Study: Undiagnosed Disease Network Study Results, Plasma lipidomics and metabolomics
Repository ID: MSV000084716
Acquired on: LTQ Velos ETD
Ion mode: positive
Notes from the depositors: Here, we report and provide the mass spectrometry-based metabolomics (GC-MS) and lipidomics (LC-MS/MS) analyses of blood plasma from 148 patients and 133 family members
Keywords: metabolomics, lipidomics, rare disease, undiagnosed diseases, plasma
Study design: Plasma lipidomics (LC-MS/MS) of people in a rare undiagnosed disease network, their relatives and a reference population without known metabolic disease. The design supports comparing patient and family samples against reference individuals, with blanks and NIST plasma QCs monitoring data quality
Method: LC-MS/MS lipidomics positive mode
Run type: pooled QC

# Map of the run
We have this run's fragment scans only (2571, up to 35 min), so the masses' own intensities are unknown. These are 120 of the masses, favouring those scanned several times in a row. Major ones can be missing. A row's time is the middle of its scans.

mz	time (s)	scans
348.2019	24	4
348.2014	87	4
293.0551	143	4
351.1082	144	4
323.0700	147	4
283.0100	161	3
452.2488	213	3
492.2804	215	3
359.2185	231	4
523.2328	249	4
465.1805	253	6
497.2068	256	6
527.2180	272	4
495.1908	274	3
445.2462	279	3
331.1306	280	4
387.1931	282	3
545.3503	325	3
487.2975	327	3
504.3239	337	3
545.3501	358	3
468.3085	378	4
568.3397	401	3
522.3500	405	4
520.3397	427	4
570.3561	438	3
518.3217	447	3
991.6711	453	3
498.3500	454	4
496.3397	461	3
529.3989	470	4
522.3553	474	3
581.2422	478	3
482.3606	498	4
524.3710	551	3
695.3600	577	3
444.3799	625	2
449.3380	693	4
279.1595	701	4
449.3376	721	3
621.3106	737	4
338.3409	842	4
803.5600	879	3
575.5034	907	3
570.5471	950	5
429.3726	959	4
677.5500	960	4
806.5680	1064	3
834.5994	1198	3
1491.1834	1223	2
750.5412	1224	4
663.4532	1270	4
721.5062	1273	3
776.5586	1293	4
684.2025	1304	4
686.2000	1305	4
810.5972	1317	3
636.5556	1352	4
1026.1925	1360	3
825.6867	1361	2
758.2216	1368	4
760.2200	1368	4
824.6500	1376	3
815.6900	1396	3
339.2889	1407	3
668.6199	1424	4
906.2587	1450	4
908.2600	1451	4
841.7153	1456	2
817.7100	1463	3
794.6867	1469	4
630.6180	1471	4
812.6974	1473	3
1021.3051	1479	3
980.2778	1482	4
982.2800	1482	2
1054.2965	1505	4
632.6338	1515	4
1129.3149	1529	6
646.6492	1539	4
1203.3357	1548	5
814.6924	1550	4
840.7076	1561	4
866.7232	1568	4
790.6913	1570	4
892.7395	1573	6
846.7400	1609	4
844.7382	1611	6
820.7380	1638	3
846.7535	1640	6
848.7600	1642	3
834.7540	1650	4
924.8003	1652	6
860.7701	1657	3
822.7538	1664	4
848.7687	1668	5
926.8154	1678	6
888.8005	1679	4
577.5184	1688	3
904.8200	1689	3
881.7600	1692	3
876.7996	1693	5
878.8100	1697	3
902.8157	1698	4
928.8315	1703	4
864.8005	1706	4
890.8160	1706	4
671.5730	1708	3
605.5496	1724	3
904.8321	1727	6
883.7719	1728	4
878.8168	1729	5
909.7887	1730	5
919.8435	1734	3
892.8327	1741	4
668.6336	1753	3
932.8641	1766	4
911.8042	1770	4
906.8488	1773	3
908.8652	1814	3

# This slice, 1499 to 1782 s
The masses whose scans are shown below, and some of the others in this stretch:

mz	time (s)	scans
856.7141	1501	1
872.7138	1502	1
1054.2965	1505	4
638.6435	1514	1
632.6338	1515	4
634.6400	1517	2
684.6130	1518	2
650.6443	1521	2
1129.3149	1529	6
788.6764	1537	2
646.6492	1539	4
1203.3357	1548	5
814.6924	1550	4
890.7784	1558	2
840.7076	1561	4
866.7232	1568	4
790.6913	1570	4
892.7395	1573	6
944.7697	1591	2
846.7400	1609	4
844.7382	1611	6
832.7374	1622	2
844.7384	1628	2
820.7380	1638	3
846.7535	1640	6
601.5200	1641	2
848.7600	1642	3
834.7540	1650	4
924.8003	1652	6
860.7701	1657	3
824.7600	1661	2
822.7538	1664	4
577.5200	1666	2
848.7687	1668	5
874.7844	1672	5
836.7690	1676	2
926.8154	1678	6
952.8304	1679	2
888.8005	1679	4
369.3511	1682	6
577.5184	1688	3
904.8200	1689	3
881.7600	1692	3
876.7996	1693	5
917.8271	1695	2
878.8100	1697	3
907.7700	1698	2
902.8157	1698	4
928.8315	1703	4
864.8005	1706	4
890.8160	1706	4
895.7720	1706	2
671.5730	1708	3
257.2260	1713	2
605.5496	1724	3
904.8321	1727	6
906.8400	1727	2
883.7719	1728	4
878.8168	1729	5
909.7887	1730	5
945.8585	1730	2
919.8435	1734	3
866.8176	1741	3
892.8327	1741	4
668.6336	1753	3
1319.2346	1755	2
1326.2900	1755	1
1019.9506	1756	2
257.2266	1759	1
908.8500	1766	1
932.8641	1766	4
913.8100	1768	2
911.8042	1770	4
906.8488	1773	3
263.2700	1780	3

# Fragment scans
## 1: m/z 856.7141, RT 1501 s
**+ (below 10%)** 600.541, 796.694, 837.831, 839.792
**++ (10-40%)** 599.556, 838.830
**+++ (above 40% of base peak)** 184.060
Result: C50H99NO7P+; most likely C50H98NO7P as [M+H]+. No structure assigned. A better scan would help confirm this.

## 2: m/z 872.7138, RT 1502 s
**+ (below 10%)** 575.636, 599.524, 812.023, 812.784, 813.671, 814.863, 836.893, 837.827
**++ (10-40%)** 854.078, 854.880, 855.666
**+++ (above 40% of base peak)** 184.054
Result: Ion formula probably C50H99NO8P+. A better scan would help confirm this.

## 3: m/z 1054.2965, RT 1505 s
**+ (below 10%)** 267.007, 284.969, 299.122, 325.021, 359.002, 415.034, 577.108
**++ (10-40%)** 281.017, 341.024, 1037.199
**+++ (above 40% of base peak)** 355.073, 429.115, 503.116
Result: Reads as siloxane background ion. A better scan would help confirm this.

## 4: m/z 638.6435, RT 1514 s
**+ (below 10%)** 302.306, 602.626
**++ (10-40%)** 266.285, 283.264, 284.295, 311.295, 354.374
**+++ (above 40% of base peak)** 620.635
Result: Neutral losses: H2O to 620.635. Probably Cer 41:0;O2, C41H83NO3, as [M+H]+.

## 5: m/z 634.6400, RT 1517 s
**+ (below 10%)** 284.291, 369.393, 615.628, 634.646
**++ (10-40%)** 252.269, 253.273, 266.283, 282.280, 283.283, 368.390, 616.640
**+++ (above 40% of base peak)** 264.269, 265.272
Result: Ion formula probably C42H82NO2+. The selected precursor is its M+2 isotope peak.

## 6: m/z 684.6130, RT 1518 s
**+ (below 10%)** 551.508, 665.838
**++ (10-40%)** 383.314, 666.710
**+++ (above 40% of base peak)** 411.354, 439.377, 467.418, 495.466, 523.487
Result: Ion formula C41H82NO6+; adduct and structure open.

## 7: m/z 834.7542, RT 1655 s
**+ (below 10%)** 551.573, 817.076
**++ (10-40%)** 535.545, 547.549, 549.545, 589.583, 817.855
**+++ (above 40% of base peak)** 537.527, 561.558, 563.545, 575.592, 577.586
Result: Ion formula probably C52H100NO6+.

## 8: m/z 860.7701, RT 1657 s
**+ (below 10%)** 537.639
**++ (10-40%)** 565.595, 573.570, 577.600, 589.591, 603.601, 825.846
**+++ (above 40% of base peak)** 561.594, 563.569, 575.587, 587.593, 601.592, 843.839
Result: Ion formula probably C54H102NO6+.

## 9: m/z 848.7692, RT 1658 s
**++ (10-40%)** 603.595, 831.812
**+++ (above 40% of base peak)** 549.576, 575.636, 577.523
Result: Ion formula probably C53H102NO6+. A better scan would help confirm this.

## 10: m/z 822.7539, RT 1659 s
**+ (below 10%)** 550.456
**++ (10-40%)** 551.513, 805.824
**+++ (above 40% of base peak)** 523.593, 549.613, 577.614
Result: Ion formula probably C51H100NO6+.

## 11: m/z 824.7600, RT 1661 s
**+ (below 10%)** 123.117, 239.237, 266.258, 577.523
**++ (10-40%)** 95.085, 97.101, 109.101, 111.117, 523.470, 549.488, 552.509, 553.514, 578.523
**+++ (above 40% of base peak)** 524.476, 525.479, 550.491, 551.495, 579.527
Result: Ion formula probably C51H100NO6+. The selected precursor is its M+2 isotope peak.

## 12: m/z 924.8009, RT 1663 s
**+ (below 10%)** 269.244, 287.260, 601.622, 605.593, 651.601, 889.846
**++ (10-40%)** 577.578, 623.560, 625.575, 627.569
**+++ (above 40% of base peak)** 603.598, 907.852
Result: Ion formula probably C59H106NO6+.

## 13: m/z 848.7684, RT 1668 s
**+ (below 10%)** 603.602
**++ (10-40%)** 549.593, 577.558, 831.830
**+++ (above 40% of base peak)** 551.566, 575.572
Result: Ion formula C53H102NO6+; adduct and structure open. A better scan would help confirm this.

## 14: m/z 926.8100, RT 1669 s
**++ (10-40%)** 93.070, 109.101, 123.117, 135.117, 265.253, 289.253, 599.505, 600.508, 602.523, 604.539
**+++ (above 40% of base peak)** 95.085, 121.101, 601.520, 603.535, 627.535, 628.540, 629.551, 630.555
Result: Ion formula probably C59H108NO6+.

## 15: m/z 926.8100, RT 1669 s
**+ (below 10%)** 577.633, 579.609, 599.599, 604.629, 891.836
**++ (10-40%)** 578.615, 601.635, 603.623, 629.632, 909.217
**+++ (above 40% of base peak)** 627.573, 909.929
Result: Ion formula probably C59H106NO6+. The selected precursor is its M+2 isotope peak.

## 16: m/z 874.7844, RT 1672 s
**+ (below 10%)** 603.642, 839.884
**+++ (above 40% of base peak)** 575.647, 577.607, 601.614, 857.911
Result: Ion formula probably C55H104NO6+.

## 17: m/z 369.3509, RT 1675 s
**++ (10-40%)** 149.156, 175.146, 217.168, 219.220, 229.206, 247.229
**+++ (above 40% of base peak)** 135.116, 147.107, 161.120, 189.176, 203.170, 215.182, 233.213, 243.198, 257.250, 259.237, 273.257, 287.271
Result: Ion formula probably C27H45+. A better scan would help confirm this. Some main peaks are unassigned, so the spectrum may be mixed.

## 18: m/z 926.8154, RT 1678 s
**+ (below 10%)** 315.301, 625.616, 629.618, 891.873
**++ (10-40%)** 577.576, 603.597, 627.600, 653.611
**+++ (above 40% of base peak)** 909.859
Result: Ion formula C59H108NO6+; adduct and structure open. A better scan would help confirm this.

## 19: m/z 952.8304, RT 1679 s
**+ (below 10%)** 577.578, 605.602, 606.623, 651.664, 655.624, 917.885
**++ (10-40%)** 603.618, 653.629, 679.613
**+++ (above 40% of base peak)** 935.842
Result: Ion formula C61H110NO6+; adduct and structure open. A better scan would help confirm this. Some main peaks are unassigned, so the spectrum may be mixed.

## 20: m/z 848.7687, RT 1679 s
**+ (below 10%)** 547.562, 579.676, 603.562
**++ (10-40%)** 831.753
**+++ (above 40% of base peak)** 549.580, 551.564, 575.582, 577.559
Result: Ion formula C53H102NO6+; adduct and structure open. A better scan would help confirm this.

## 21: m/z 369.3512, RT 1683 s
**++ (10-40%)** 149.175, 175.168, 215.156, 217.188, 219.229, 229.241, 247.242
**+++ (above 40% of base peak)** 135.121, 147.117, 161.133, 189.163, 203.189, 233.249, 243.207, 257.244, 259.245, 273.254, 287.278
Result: Ion formula probably C27H45+. A better scan would help confirm this. Some main peaks are unassigned, so the spectrum may be mixed.

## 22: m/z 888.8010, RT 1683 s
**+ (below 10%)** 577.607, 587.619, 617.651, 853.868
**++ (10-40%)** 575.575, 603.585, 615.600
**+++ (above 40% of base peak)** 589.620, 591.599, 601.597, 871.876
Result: Ion formula probably C56H106NO6+. A better scan would help confirm this.

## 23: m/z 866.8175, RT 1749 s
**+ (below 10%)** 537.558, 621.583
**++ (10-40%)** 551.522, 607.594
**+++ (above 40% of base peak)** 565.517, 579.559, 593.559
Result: Ion formula C54H108NO6+; adduct and structure open. Likely class: Glycerolipids.

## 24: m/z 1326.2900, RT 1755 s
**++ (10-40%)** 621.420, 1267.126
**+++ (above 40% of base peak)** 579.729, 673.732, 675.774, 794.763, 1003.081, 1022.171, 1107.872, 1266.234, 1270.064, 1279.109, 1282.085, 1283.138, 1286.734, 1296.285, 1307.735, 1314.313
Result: Neutral losses: CH2O to 1296.285. No confident formula. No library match.

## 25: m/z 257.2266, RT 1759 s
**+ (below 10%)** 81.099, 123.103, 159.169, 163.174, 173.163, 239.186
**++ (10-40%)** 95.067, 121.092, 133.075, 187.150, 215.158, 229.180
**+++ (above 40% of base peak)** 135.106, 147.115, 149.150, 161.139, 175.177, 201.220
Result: Ion formula C19H29+; adduct and structure open. A better scan would help confirm this. Some main peaks are unassigned, so the spectrum may be mixed.

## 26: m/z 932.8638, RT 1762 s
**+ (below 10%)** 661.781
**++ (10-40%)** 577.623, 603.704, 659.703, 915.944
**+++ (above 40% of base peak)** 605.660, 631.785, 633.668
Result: Ion formula probably C59H114NO6+.

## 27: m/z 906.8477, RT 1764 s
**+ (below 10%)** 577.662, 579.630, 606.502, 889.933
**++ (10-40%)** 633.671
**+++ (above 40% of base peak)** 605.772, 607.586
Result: Ion formula C57H112NO6+; adduct and structure open. A better scan would help confirm this.

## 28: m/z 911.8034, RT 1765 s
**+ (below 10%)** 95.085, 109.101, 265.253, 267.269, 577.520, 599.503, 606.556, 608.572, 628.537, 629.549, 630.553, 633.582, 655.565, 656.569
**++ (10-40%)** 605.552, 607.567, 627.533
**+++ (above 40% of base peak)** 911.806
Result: C57H108NaO6+; most likely C57H108O6 as [M+Na]+. No structure assigned. Likely class: Glycerolipids.

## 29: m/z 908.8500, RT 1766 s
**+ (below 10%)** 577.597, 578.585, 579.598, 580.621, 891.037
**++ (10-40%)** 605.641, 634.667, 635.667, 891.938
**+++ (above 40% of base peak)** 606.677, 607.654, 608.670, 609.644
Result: Ion formula probably C57H112NO6+. The selected precursor is its M+2 isotope peak.

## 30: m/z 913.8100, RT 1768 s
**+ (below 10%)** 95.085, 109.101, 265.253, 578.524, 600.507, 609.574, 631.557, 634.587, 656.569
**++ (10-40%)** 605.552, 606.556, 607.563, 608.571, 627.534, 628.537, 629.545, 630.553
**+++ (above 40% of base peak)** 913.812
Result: Ion formula probably C59H107O6+. The selected precursor is its M+2 isotope peak.

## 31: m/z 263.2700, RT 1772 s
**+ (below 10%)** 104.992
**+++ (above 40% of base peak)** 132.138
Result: Ion formula probably C14H35N2O2+.

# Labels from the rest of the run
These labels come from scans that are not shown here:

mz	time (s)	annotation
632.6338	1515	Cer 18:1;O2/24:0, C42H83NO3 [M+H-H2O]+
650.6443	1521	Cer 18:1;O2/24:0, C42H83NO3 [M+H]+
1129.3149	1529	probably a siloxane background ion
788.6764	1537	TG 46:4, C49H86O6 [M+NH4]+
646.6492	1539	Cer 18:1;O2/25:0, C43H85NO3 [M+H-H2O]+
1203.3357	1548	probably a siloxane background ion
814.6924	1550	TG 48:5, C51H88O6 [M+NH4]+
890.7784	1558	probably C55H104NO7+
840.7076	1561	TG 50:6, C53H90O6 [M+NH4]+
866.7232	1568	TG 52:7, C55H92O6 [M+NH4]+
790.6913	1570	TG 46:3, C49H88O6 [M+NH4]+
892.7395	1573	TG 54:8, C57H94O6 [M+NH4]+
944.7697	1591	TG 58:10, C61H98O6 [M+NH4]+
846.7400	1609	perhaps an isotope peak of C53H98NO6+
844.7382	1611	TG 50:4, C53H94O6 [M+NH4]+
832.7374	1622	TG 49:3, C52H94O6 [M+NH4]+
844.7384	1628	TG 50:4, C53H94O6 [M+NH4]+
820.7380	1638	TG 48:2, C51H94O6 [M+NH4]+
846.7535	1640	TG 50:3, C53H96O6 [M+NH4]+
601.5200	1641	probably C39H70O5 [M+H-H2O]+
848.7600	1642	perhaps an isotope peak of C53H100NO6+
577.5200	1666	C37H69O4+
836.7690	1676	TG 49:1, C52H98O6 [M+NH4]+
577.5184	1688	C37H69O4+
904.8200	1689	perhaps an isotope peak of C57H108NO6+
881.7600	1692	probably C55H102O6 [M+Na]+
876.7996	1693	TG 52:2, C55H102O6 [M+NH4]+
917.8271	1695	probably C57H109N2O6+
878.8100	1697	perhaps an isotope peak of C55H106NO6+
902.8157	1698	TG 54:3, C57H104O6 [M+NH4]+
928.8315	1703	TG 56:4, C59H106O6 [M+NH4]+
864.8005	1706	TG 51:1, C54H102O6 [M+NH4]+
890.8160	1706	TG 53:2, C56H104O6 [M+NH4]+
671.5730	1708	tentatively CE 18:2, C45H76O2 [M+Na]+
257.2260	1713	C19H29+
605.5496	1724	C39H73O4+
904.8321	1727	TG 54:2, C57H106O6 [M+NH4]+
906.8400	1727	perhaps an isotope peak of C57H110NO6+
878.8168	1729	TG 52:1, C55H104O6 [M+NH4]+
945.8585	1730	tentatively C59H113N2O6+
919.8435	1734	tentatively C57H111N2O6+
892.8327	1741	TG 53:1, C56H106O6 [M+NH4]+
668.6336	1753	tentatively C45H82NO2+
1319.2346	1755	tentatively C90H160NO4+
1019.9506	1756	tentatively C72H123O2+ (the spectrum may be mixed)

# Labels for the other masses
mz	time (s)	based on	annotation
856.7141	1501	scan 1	probably C50H98NO7P [M+H]+
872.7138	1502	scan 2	tentatively C50H99NO8P+
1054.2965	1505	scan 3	probably a siloxane background ion
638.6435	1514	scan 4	likely Cer 41:0;O2, C41H83NO3 [M+H]+
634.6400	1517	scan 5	perhaps an isotope peak of C42H82NO2+
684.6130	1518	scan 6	probably C41H82NO6+
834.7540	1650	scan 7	tentatively C52H100NO6+
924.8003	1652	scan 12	tentatively C59H106NO6+
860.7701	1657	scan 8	tentatively C54H102NO6+
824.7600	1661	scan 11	perhaps an isotope peak of C51H100NO6+
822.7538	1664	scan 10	tentatively C51H100NO6+
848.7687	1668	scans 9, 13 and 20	tentatively C53H102NO6+
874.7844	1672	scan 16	tentatively C55H104NO6+
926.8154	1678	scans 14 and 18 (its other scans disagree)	tentatively C59H108NO6+
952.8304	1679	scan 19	probably C61H110NO6+ (the spectrum may be mixed)
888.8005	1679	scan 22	tentatively C56H106NO6+
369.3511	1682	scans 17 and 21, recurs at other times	tentatively C27H45+ (the spectrum may be mixed) (perhaps background, or a peak's tail)
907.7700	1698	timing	probably [M+Na]+ of the molecule that gives 902.8157 (TG 54:3)
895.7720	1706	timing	probably [M+Na]+ of the molecule that gives 890.8160 (TG 53:2)
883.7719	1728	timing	probably [M+Na]+ of the molecule that gives 878.8168 (TG 52:1)
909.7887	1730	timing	probably [M+Na]+ of the molecule that gives 904.8321 (TG 54:2)
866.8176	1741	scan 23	C54H108NO6+
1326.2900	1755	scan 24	unlabelled
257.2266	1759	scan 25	probably C19H29+ (the spectrum may be mixed)
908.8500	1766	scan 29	perhaps an isotope peak of C57H112NO6+
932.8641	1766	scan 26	tentatively C59H114NO6+
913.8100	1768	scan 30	perhaps an isotope peak of C59H107O6+
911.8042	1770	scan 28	probably C57H108O6 [M+Na]+
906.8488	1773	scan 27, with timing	probably [M+NH4]+ of the molecule that gives 911.8042 (C57H108O6)
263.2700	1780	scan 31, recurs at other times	tentatively C14H35N2O2+ (perhaps background, or a peak's tail)

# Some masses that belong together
- At 1698 s, 2 masses probably come from one molecule, TG 54:3 (C57H104O6): 902.8157 [M+NH4]+ and 907.7700 [M+Na]+.
- At 1706 s, 2 masses probably come from one molecule, TG 53:2 (C56H104O6): 890.8160 [M+NH4]+ and 895.7720 [M+Na]+.
- At 1727 s, 2 masses probably come from one molecule, TG 54:2 (C57H106O6): 904.8321 [M+NH4]+ and 909.7887 [M+Na]+.
- At 1729 s, 2 masses probably come from one molecule, TG 52:1 (C55H104O6): 878.8168 [M+NH4]+ and 883.7719 [M+Na]+.
- At 1770 s, 2 masses probably come from one molecule, C57H108O6: 911.8042 [M+Na]+ and 906.8488 [M+NH4]+.